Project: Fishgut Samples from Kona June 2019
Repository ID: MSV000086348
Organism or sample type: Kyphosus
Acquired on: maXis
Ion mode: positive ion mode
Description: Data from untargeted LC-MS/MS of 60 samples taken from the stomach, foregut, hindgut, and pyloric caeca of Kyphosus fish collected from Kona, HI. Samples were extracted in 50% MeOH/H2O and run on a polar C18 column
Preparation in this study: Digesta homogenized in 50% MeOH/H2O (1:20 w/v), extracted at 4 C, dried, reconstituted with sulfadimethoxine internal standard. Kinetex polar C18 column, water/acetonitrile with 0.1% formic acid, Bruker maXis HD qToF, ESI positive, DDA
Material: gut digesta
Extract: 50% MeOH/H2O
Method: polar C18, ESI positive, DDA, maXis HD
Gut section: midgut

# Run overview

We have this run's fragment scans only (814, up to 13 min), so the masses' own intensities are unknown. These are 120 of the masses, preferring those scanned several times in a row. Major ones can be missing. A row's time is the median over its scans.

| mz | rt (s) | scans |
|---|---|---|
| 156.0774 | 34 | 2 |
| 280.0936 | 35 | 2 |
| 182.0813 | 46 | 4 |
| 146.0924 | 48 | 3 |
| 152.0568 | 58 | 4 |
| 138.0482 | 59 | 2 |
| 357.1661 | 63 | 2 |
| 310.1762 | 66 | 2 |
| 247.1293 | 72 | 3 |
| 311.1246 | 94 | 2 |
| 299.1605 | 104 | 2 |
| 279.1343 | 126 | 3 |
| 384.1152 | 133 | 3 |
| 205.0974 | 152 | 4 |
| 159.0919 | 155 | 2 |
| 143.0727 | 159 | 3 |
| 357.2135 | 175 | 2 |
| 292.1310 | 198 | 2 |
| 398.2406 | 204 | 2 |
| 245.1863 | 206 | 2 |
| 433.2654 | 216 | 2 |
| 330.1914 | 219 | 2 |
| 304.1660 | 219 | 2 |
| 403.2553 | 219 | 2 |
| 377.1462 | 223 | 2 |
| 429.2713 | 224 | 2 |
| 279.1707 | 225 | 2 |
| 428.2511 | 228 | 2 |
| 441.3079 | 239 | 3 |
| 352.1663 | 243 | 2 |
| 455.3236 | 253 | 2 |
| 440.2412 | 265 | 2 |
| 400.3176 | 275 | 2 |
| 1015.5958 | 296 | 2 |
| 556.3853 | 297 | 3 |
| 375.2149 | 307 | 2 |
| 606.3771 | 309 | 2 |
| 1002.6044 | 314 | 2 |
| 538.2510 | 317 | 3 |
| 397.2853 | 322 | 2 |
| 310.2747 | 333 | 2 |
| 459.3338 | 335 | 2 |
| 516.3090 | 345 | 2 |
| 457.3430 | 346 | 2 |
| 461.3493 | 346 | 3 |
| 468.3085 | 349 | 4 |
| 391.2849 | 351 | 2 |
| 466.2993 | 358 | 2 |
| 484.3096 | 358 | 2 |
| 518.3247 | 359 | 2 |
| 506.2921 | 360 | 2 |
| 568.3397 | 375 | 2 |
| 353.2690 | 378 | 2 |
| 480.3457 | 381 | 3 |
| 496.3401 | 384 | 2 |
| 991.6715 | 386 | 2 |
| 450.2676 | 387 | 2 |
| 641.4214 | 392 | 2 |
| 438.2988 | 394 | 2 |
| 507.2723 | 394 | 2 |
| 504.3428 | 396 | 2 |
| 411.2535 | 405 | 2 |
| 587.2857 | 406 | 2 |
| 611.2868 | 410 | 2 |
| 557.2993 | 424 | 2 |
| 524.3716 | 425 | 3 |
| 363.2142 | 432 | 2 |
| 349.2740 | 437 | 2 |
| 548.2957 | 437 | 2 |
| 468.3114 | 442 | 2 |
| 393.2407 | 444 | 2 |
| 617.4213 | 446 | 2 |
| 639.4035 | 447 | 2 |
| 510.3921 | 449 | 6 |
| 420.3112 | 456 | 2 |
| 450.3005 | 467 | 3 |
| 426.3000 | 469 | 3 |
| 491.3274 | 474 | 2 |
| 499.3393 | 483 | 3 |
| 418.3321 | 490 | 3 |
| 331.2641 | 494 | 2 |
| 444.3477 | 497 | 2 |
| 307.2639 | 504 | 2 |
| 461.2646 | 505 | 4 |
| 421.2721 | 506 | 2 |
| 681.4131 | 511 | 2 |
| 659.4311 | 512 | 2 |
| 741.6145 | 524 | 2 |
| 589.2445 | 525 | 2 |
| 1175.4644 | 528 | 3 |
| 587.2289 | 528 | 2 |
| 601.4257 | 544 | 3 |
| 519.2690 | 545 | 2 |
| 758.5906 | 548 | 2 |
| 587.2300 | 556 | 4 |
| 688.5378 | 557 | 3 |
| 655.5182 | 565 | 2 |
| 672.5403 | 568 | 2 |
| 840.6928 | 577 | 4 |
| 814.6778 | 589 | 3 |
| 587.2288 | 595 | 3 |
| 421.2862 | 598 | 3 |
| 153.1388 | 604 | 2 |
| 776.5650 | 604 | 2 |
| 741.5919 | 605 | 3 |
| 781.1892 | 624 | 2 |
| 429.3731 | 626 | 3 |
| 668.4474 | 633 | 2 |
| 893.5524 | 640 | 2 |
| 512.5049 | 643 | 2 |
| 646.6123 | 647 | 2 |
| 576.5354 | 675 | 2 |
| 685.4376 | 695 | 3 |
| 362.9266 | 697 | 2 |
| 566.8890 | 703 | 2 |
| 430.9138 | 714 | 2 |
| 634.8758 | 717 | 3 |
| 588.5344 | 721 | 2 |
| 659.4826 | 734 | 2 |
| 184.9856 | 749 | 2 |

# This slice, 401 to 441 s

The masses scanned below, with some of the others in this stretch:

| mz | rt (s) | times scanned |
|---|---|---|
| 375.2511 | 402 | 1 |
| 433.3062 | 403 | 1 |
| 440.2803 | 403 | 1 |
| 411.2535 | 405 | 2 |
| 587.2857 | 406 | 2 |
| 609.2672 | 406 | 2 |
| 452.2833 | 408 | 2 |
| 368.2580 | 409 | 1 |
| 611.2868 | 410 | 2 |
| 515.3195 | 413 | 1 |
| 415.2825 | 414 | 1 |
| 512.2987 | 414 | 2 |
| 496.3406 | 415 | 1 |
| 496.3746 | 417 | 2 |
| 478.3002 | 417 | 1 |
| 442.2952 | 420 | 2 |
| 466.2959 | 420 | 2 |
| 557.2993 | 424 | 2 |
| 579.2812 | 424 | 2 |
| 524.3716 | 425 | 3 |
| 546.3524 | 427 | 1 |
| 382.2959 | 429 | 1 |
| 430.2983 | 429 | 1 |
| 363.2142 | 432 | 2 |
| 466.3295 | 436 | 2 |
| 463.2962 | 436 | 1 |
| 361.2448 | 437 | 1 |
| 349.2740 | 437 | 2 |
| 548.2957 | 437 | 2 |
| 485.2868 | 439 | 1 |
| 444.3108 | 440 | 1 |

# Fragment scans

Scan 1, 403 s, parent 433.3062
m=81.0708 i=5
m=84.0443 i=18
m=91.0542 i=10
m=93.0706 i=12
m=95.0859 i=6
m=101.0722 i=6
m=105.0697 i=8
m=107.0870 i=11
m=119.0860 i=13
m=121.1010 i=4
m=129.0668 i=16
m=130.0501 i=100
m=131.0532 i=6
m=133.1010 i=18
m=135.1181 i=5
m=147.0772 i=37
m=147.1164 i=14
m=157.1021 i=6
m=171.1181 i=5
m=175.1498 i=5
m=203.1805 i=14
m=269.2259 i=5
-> FA 20:4 amide of glutamine, C25H40N2O4, [M+H]+ (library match). (N-acyl amide).
Peak formulas, by exact mass:
  269.2259 = C20H29+ (loss of C5H12N2O4)
  157.1021 = C12H13+
  147.1164 = C11H15+
  147.0772 = C5H11N2O3+
  133.1010 = C10H13+
  130.0501 = C5H8NO3+
  129.0668 = C5H9N2O2+
  121.1010 = C9H13+
  119.0860 = C9H11+
  105.0697 = C8H9+
  95.0859 = C7H11+
  93.0706 = C7H9+
  91.0542 = C7H7+
  84.0443 = C4H6NO+
  81.0708 = C6H9+

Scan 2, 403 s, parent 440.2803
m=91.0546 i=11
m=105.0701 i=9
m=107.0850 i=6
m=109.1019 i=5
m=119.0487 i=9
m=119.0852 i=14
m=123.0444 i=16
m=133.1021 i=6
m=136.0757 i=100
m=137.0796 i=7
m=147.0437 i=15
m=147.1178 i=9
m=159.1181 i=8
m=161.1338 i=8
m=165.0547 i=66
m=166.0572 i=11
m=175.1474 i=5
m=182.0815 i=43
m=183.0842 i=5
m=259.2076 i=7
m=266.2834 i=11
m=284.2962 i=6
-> Likely formula C27H37NO4 ([M+H]+, ion C27H38NO4+). Confidence 0.89. Likely class: Carboxylic acids and derivatives.
Peak formulas, by exact mass:
  182.0815 = C9H12NO3+
  175.1474 = C13H19+
  165.0547 = C9H9O3+
  147.1178 = C11H15+
  147.0437 = C9H7O2+
  136.0757 = C8H10NO+
  133.1021 = C10H13+
  123.0444 = C7H7O2+
  119.0852 = C9H11+
  119.0487 = C8H7O+
  109.1019 = C8H13+
  107.0850 = C8H11+
  105.0701 = C8H9+
  91.0546 = C7H7+

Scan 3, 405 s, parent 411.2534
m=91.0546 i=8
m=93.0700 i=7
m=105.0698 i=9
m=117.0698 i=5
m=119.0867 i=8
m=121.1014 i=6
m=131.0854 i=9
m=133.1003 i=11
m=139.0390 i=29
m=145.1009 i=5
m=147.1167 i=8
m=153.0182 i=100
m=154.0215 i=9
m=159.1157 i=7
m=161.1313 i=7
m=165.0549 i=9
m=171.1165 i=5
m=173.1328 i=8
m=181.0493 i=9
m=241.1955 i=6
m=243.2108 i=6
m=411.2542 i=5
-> [M+H]+ of C26H34O4; a weak lead is CCC=CCC=CCC=CCC=CCC=CCCCC(=O)c1c(O)cc(O)cc1O or something close to it. Confidence 0.52.
Candidates, with the chance of each:
  CCC=CCC=CCC=CCC=CCC=CCCCC(=O)c1c(O)cc(O)cc1O as [M+H]+: 0.48
  CCCC(O)CC=CCC=CCC=CCC=CCCCC(=O)c1c(O)cc(O)cc1O as [M+H-H2O]+: 0.03
  not listed: 0.49
Peak formulas, by exact mass:
  411.2542 = C26H35O4+ (precursor)
  243.2108 = C18H27+ (loss of C8H8O4)
  241.1955 = C18H25+ (loss of C8H10O4)
  181.0493 = C9H9O4+
  173.1328 = C13H17+
  171.1165 = C13H15+
  165.0549 = C9H9O3+
  153.0182 = C7H5O4+
  147.1167 = C11H15+
  145.1009 = C11H13+
  139.0390 = C7H7O3+
  133.1003 = C10H13+
  131.0854 = C10H11+
  121.1014 = C9H13+
  117.0698 = C9H9+
  105.0698 = C8H9+
  93.0700 = C7H9+
  91.0546 = C7H7+

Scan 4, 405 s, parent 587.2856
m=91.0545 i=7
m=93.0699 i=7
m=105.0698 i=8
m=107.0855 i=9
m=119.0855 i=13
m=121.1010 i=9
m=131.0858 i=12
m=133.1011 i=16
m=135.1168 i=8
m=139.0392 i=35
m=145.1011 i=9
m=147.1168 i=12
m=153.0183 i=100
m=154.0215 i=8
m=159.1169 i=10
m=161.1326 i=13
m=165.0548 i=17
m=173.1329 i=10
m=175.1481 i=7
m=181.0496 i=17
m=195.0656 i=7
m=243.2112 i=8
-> Composition C32H43O10+; not identified further. Confidence 0.92.
Peak formulas, by exact mass:
  243.2112 = C18H27+
  195.0656 = C10H11O4+
  181.0496 = C9H9O4+
  175.1481 = C13H19+
  173.1329 = C13H17+
  165.0548 = C9H9O3+
  161.1326 = C12H17+
  159.1169 = C12H15+
  153.0183 = C7H5O4+
  147.1168 = C11H15+
  145.1011 = C11H13+
  139.0392 = C7H7O3+
  135.1168 = C10H15+
  133.1011 = C10H13+
  131.0858 = C10H11+
  121.1010 = C9H13+
  119.0855 = C9H11+
  107.0855 = C8H11+
  105.0698 = C8H9+
  93.0699 = C7H9+
  91.0545 = C7H7+

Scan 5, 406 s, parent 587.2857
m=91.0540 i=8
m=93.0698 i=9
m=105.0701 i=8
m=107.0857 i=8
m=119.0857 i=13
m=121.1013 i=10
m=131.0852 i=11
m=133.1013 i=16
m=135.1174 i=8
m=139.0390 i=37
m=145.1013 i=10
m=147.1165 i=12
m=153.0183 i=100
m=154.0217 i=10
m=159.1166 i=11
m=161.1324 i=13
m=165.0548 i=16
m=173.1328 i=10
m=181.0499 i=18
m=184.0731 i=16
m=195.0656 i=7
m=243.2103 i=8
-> Composition C32H43O10+; not identified further. Confidence 0.92.
Peak formulas, by exact mass:
  243.2103 = C18H27+
  195.0656 = C10H11O4+
  181.0499 = C9H9O4+
  173.1328 = C13H17+
  165.0548 = C9H9O3+
  161.1324 = C12H17+
  159.1166 = C12H15+
  153.0183 = C7H5O4+
  147.1165 = C11H15+
  145.1013 = C11H13+
  139.0390 = C7H7O3+
  135.1174 = C10H15+
  133.1013 = C10H13+
  131.0852 = C10H11+
  121.1013 = C9H13+
  119.0857 = C9H11+
  107.0857 = C8H11+
  105.0701 = C8H9+
  93.0698 = C7H9+
  91.0540 = C7H7+

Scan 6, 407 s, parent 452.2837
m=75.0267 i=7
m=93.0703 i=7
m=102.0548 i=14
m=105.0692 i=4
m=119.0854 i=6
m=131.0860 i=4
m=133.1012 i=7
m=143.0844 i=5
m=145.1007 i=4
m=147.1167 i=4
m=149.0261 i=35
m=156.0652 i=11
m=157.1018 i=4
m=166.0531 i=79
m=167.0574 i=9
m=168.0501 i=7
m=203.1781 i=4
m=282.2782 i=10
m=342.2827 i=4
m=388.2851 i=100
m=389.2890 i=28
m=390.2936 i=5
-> Likely formula C25H41NO4S ([M+H]+, ion C25H42NO4S+). Confidence 0.96. Likely class: Carboxylic acids and derivatives.
Peak formulas, by exact mass:
  388.2851 = C24H38NO3+ (loss of CH4OS)
  282.2782 = C18H36NO+ (loss of C7H6O3S)
  166.0531 = C5H12NO3S+
  157.1018 = C12H13+
  156.0652 = C7H10NO3+
  147.1167 = C11H15+
  133.1012 = C10H13+
  131.0860 = C10H11+
  119.0854 = C9H11+
  105.0692 = C8H9+
  102.0548 = C4H8NO2+
  93.0703 = C7H9+
  75.0267 = C3H7S+

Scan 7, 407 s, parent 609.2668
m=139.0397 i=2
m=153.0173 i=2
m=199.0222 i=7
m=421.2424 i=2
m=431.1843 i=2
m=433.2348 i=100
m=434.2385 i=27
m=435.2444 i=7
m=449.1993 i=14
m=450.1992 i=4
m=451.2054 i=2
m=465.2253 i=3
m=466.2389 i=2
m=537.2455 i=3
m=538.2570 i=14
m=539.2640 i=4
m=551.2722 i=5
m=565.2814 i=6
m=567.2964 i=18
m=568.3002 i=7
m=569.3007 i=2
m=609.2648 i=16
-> Likely formula C32H42O10 ([M+Na]+, ion C32H42NaO10+). A better scan would help confirm this. Confidence 0.82.
Peak formulas, by exact mass:
  609.2648 = C32H42NaO10+ (precursor)
  538.2570 = C31H38O8+•
  433.2348 = C26H34NaO4+ (loss of C6H8O6)
  199.0222 = C6H8NaO6+

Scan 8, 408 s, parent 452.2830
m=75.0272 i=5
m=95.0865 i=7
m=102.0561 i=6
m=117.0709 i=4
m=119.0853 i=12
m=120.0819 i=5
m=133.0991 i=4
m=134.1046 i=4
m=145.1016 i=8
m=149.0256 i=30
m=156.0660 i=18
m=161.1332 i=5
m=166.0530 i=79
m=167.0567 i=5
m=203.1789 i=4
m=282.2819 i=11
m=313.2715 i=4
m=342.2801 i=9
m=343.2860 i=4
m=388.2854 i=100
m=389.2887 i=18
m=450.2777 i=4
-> Likely formula C25H41NO4S ([M+H]+, ion C25H42NO4S+). Confidence 0.97. Likely class: Carboxylic acids and derivatives.
Peak formulas, by exact mass:
  388.2854 = C24H38NO3+ (loss of CH4OS)
  342.2801 = C23H36NO+ (loss of C2H6O3S)
  166.0530 = C5H12NO3S+
  161.1332 = C12H17+
  156.0660 = C7H10NO3+
  145.1016 = C11H13+
  119.0853 = C9H11+
  95.0865 = C7H11+
  75.0272 = C3H7S+

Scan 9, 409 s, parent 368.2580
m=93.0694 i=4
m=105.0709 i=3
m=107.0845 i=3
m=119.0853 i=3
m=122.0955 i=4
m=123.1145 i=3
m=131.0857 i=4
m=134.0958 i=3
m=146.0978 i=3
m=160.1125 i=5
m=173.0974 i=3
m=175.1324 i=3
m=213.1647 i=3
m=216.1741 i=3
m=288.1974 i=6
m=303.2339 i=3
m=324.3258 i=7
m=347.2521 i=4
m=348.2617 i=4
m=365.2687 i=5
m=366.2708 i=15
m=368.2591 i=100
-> Low-mass fragments fit 160.1125 C11H14N+, 134.0958 C9H12N+, 131.0857 C10H11+, 119.0853 C9H11+, 93.0694 C7H9+. Formula: undetermined. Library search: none.

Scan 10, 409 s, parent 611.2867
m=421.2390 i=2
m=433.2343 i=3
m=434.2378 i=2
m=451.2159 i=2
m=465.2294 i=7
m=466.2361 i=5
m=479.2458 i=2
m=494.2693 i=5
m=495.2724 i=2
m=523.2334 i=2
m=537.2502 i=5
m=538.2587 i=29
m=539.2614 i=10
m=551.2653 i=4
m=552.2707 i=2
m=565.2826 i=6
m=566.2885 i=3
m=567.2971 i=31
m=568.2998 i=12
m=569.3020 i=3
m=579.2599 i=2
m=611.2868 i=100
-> Likely formula C35H38N4O6 ([M+H]+, ion C35H39N4O6+). Confidence 0.96. Likely class: Tetrapyrroles and derivatives.
Peak formulas, by exact mass:
  611.2868 = C35H39N4O6+ (precursor)
  579.2599 = C34H35N4O5+ (loss of CH4O)
  567.2971 = C34H39N4O4+ (loss of CO2)
  565.2826 = C34H37N4O4+ (loss of CH2O2)
  551.2653 = C33H35N4O4+ (loss of C2H4O2)
  538.2587 = C34H36NO5+ (loss of CH3N3O)
  537.2502 = C32H33N4O4+ (loss of C3H6O2)
  523.2334 = C31H31N4O4+ (loss of C4H8O2)
  494.2693 = C33H36NO3+ (loss of C2H3N3O3)
  465.2294 = C29H29N4O2+ (loss of C6H10O4)
  451.2159 = C33H27N2+
  433.2343 = C23H33N2O6+ (loss of C12H6N2)

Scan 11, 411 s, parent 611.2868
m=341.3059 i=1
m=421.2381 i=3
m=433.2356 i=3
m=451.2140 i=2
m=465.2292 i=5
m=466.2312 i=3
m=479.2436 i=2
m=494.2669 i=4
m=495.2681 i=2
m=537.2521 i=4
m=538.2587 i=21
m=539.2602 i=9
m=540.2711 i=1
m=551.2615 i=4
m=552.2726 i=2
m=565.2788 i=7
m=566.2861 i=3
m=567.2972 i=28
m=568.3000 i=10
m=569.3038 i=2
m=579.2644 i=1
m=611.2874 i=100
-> Likely formula C35H38N4O6 ([M+H]+, ion C35H39N4O6+). Confidence 0.96. Likely class: Tetrapyrroles and derivatives.
Peak formulas, by exact mass:
  611.2874 = C35H39N4O6+ (precursor)
  567.2972 = C34H39N4O4+ (loss of CO2)
  565.2788 = C34H37N4O4+ (loss of CH2O2)
  538.2587 = C34H36NO5+ (loss of CH3N3O)
  537.2521 = C34H35NO5+•
  479.2436 = C30H31N4O2+ (loss of C5H8O4)
  465.2292 = C29H29N4O2+ (loss of C6H10O4)
  451.2140 = C28H27N4O2+ (loss of C7H12O4)
  433.2356 = C26H31N3O3+•

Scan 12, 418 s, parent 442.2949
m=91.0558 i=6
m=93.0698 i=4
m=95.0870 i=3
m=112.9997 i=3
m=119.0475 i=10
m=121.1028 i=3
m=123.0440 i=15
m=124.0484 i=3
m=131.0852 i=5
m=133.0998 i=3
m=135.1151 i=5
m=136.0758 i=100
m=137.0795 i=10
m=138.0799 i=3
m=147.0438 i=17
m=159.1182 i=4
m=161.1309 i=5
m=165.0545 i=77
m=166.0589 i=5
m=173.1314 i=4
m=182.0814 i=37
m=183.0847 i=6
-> A weak lead: FA 18:3 amide of tyrosine, C27H39NO4, [M+H]+. Confidence 0.69.
Peak formulas, by exact mass:
  182.0814 = C9H12NO3+
  165.0545 = C9H9O3+
  147.0438 = C9H7O2+
  136.0758 = C8H10NO+
  131.0852 = C10H11+
  123.0440 = C7H7O2+

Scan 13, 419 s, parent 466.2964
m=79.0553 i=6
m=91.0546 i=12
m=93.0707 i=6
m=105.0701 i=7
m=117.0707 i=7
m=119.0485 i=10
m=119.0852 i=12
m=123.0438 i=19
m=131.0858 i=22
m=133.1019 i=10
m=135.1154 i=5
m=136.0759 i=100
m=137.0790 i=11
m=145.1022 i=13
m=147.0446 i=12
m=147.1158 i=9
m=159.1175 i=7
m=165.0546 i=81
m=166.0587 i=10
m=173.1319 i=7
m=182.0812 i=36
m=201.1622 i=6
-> [M+H]+ of FA 20:5 amide of tyrosine, C29H39NO4; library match, given at the level the spectrum supports. (N-acyl amide).
Peak formulas, by exact mass:
  182.0812 = C9H12NO3+
  173.1319 = C13H17+
  165.0546 = C9H9O3+
  159.1175 = C12H15+
  147.0446 = C9H7O2+
  136.0759 = C8H10NO+
  133.1019 = C10H13+
  131.0858 = C10H11+
  123.0438 = C7H7O2+
  119.0852 = C9H11+
  119.0485 = C8H7O+
  117.0707 = C9H9+
  105.0701 = C8H9+
  93.0707 = C7H9+
  91.0546 = C7H7+

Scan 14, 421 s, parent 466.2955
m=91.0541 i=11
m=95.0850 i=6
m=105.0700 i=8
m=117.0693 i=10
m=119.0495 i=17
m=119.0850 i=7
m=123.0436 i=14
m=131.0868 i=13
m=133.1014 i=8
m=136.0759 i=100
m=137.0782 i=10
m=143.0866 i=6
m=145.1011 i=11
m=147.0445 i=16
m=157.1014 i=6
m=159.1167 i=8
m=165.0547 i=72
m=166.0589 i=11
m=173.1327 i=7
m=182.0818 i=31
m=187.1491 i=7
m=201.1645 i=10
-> Lipid FA 20:5 amide of tyrosine (C29H39NO4, [M+H]+), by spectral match. The chain is known only by its carbons and double bonds. Compound class: N-acyl amide.
Peak formulas, by exact mass:
  201.1645 = C15H21+
  187.1491 = C14H19+
  182.0818 = C9H12NO3+
  173.1327 = C13H17+
  165.0547 = C9H9O3+
  159.1167 = C12H15+
  157.1014 = C12H13+
  147.0445 = C9H7O2+
  145.1011 = C11H13+
  136.0759 = C8H10NO+
  133.1014 = C10H13+
  123.0436 = C7H7O2+
  119.0850 = C9H11+
  119.0495 = C8H7O+
  117.0693 = C9H9+
  105.0700 = C8H9+
  95.0850 = C7H11+
  91.0541 = C7H7+

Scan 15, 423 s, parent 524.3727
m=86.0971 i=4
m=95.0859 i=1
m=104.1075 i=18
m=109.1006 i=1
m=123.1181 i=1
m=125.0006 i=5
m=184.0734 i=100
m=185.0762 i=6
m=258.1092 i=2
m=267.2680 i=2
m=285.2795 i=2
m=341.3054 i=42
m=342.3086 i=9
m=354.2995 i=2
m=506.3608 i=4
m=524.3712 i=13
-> Level 3: LPC 18:0 | C26H54NO7P | [M+H]+.
Peak formulas, by exact mass:
  524.3712 = C26H55NO7P+ (precursor)
  506.3608 = C26H53NO6P+ (loss of H2O)
  341.3054 = C21H41O3+ (loss of C5H14NO4P)
  184.0734 = C5H15NO4P+
  125.0006 = C2H6O4P+
  104.1075 = C5H14NO+

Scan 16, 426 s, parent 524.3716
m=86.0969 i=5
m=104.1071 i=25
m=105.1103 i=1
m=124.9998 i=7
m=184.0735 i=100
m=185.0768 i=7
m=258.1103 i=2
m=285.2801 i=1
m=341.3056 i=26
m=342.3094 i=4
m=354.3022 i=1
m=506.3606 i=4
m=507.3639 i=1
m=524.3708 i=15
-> Level 3: LPC 18:0 | C26H54NO7P | [M+H]+.
Peak formulas, by exact mass:
  524.3708 = C26H55NO7P+ (precursor)
  506.3606 = C26H53NO6P+ (loss of H2O)
  341.3056 = C21H41O3+ (loss of C5H14NO4P)
  184.0735 = C5H15NO4P+
  124.9998 = C2H6O4P+
  104.1071 = C5H14NO+
  86.0969 = C5H12N+

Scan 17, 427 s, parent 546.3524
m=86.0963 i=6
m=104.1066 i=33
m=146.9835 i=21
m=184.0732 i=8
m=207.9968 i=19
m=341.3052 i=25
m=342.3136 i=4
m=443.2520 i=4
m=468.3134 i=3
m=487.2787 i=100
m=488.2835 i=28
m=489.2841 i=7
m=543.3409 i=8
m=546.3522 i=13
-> Appears at about the same time as scan 15, and the two masses fit one molecule, C26H54NO7P, as [M+H]+ there and [M+Na]+ here. Level 3: C26H54NO7P | [M+Na]+ | LPC 18:0 or isomer. Branching and the place of the chain on the backbone are not determined. Compound class: lysophosphatidylcholine.
Peak formulas, by exact mass:
  546.3522 = C26H54NNaO7P+ (precursor)
  487.2787 = C23H45NaO7P+ (loss of C3H9N)
  341.3052 = C21H41O3+
  146.9835 = C4H4O4P+
  104.1066 = C5H14NO+
  86.0963 = C5H12N+

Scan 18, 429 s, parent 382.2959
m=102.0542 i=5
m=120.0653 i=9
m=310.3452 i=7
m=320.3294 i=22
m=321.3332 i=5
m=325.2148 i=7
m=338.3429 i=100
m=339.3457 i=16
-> Tentative composition C22H40NO4+. Much of the strong signal is not assigned to this ion.

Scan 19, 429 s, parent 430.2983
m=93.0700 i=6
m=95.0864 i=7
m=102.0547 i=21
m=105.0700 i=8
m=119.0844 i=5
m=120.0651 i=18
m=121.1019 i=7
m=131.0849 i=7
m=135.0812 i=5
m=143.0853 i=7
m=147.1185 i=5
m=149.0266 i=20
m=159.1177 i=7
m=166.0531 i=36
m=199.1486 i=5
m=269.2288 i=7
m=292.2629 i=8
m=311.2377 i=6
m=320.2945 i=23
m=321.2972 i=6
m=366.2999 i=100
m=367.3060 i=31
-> Likely formula C23H43NO4S ([M+H]+, ion C23H44NO4S+). Confidence 0.90. Likely class: Carboxylic acids and derivatives.
Peak formulas, by exact mass:
  366.2999 = C22H40NO3+ (loss of CH4OS)
  320.2945 = C21H38NO+ (loss of C2H6O3S)
  311.2377 = C22H31O+
  292.2629 = C19H34NO+ (loss of C4H10O3S)
  269.2288 = C17H33S+ (loss of C6H11NO4)
  199.1486 = C15H19+
  166.0531 = C5H12NO3S+
  159.1177 = C12H15+
  149.0266 = C5H9O3S+
  143.0853 = C11H11+
  135.0812 = C9H11O+
  131.0849 = C10H11+
  121.1019 = C9H13+
  120.0651 = C4H10NO3+
  105.0700 = C8H9+
  102.0547 = C4H8NO2+
  95.0864 = C7H11+
  93.0700 = C7H9+

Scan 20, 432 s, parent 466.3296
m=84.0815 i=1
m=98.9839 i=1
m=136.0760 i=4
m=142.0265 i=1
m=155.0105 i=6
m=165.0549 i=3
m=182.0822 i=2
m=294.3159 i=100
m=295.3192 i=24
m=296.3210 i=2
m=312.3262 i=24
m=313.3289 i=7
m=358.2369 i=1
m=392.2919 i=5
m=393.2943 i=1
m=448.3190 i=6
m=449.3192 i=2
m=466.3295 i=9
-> Likely formula C23H48NO6P ([M+H]+, ion C23H49NO6P+). Confidence 0.98. Likely class: Glycerophospholipids.
Candidates for C23H48NO6P [M+H]+, with the chance of each:
  CCCCCCCCC=CCCCCCCCCNCCOP(=O)(O)OCC(O)CO (in silico): 0.09
  not listed: 0.91
Peak formulas, by exact mass:
  466.3295 = C23H49NO6P+ (precursor)
  448.3190 = C23H47NO5P+ (loss of H2O)
  392.2919 = C20H43NO4P+ (loss of C3H6O2)
  312.3262 = C20H42NO+ (loss of C3H7O5P)
  294.3159 = C20H40N+ (loss of C3H9O6P)
  155.0105 = C3H8O5P+
  136.0760 = C8H10NO+

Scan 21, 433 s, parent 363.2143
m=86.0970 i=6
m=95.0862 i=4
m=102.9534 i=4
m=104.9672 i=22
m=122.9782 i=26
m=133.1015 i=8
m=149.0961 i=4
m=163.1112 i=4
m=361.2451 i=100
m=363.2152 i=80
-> Low-mass fragments fit 133.1015 C10H13+, 86.0970 C5H12N+. Formula: undetermined. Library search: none.

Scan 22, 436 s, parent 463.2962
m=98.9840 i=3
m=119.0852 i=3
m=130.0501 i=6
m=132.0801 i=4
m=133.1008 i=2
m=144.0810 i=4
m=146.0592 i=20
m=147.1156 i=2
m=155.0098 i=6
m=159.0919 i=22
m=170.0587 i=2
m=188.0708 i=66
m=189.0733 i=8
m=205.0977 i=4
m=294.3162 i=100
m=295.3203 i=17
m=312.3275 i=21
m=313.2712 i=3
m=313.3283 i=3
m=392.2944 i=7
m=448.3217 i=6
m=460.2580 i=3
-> Low-mass fragments fit 159.0919 C10H11N2+, 130.0501 C5H8NO3+. Often a marker: 159.0919 (tryptophan immonium); isomers are possible. Formula: undetermined. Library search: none.

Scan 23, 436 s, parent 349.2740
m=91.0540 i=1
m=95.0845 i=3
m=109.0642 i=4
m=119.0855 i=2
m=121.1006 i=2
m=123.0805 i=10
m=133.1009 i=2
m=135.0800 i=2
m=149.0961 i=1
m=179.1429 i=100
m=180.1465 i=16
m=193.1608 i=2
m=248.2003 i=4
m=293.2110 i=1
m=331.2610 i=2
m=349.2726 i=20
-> Composition C22H37O3+; not identified further. Confidence 1.00.
Peak formulas, by exact mass:
  349.2726 = C22H37O3+ (precursor)
  179.1429 = C12H19O+ (loss of C10H18O2)
  123.0805 = C8H11O+
  109.0642 = C7H9O+

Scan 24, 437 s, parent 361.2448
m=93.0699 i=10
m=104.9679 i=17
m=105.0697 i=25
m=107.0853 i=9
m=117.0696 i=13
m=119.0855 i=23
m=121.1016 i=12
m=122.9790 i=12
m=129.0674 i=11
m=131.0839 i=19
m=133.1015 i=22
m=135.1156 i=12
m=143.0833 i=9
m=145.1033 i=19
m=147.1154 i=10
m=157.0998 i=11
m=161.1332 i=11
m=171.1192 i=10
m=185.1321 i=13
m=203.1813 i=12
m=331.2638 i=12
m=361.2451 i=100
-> Low-mass fragments fit 133.1015 C10H13+, 121.1016 C9H13+, 119.0855 C9H11+, 117.0696 C9H9+, 107.0853 C8H11+, 105.0697 C8H9+, 93.0699 C7H9+. Formula: undetermined. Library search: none.

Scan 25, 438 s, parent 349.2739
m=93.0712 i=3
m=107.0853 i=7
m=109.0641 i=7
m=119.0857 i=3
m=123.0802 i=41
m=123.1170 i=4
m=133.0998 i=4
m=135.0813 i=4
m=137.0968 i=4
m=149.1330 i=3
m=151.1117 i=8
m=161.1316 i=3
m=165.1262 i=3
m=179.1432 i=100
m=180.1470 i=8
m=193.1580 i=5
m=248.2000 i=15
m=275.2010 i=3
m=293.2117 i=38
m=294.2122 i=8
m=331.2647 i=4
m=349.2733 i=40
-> Likely formula C22H36O3 ([M+H]+, ion C22H37O3+). Confidence 0.91.
Candidates for C22H36O3 [M+H]+, with the chance of each:
  12,15-Epoxy-13,14-dimethyleicosa-10,12,14-trienoic acid, CCCCCc1oc(C=CCCCCCCCCC(=O)O)c(C)c1C: 0.50
  10-(4-octylfuran-3-yl)dec-8-enoic acid, CCCCCCCCc1cocc1CC=CCCCCCCC(=O)O: 0.04
  not listed: 0.46
Peak formulas, by exact mass:
  349.2733 = C22H37O3+ (precursor)
  293.2117 = C18H29O3+ (loss of C4H8)
  193.1580 = C13H21O+ (loss of C9H16O2)
  179.1432 = C12H19O+ (loss of C10H18O2)
  151.1117 = C10H15O+ (loss of C12H22O2)
  137.0968 = C9H13O+
  123.0802 = C8H11O+
  109.0641 = C7H9O+
  107.0853 = C8H11+

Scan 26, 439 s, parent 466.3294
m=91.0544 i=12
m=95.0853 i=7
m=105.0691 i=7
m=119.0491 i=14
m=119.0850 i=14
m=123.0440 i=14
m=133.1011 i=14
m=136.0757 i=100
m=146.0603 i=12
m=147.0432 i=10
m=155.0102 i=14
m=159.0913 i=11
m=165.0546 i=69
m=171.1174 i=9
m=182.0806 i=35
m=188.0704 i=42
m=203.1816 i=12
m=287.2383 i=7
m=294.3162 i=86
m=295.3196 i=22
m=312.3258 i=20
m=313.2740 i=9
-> Likely formula C23H48NO6P ([M+H]+, ion C23H49NO6P+). Confidence 0.75. Likely class: Glycerophospholipids.
Peak formulas, by exact mass:
  313.2740 = C19H37O3+ (loss of C4H12NO3P)
  312.3258 = C20H42NO+ (loss of C3H7O5P)
  294.3162 = C20H40N+ (loss of C3H9O6P)
  182.0806 = C9H12NO3+
  171.1174 = C13H15+
  165.0546 = C9H9O3+
  155.0102 = C3H8O5P+
  147.0432 = C9H7O2+
  146.0603 = C9H8NO+
  136.0757 = C8H10NO+
  133.1011 = C10H13+
  123.0440 = C7H7O2+
  119.0850 = C9H11+
  119.0491 = C8H7O+
  105.0691 = C8H9+
  95.0853 = C7H11+
  91.0544 = C7H7+

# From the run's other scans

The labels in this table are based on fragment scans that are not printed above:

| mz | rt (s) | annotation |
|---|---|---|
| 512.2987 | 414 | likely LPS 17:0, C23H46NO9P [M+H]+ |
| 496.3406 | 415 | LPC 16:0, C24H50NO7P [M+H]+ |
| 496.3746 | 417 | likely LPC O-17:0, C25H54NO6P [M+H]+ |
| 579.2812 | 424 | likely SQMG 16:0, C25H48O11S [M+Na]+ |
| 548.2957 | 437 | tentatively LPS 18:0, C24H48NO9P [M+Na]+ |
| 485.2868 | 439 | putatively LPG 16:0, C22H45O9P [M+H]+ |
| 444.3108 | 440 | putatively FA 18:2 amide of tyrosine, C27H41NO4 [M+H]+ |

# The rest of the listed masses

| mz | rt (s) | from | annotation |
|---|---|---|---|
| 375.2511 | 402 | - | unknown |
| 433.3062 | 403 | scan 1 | putatively FA 20:4 amide of glutamine, C25H40N2O4 [M+H]+ |
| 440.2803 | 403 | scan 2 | probably C27H37NO4 [M+H]+ |
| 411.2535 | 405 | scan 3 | tentatively CCC=CCC=CCC=CCC=CCC=CCCCC(=O)c1c(O)cc(O)cc1O or an isomer, C26H34O4 [M+H]+ |
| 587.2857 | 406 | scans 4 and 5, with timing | probably [M+H]+ of the molecule that gives 609.2672 (C32H42O10) |
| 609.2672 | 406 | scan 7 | probably C32H42O10 [M+Na]+ |
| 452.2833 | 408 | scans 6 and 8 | probably C25H41NO4S [M+H]+ |
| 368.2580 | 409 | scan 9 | unknown |
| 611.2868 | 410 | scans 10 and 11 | probably C35H38N4O6 [M+H]+ |
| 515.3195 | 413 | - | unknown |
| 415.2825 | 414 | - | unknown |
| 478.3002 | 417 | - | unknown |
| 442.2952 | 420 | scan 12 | tentatively FA 18:3 amide of tyrosine, C27H39NO4 [M+H]+ |
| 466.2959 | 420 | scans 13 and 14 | putatively FA 20:5 amide of tyrosine, C29H39NO4 [M+H]+ |
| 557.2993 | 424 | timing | probably [M+H]+ of the molecule that gives 579.2812 (likely SQMG 16:0) |
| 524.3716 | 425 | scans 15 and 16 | LPC 18:0, C26H54NO7P [M+H]+ |
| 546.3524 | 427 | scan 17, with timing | probably [M+Na]+ of the molecule that gives 524.3716 (LPC 18:0) |
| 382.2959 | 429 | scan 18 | tentatively C22H40NO4+ (the spectrum may be mixed) |
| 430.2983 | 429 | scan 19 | probably C23H43NO4S [M+H]+ |
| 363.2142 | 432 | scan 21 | unknown |
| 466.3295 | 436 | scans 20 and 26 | probably C23H48NO6P [M+H]+ |
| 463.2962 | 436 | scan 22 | unknown |
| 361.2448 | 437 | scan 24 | unknown |
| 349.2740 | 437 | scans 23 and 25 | probably C22H36O3 [M+H]+ |

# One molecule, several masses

- At 406 s, 2 masses probably come from one molecule, C32H42O10: 609.2672 [M+Na]+ and 587.2857 [M+H]+.
- At 424 s, 2 masses probably come from one molecule, likely SQMG 16:0 (C25H48O11S): 579.2812 [M+Na]+ and 557.2993 [M+H]+.
- At 425 s, 2 masses probably come from one molecule, LPC 18:0 (C26H54NO7P): 524.3716 [M+H]+ and 546.3524 [M+Na]+.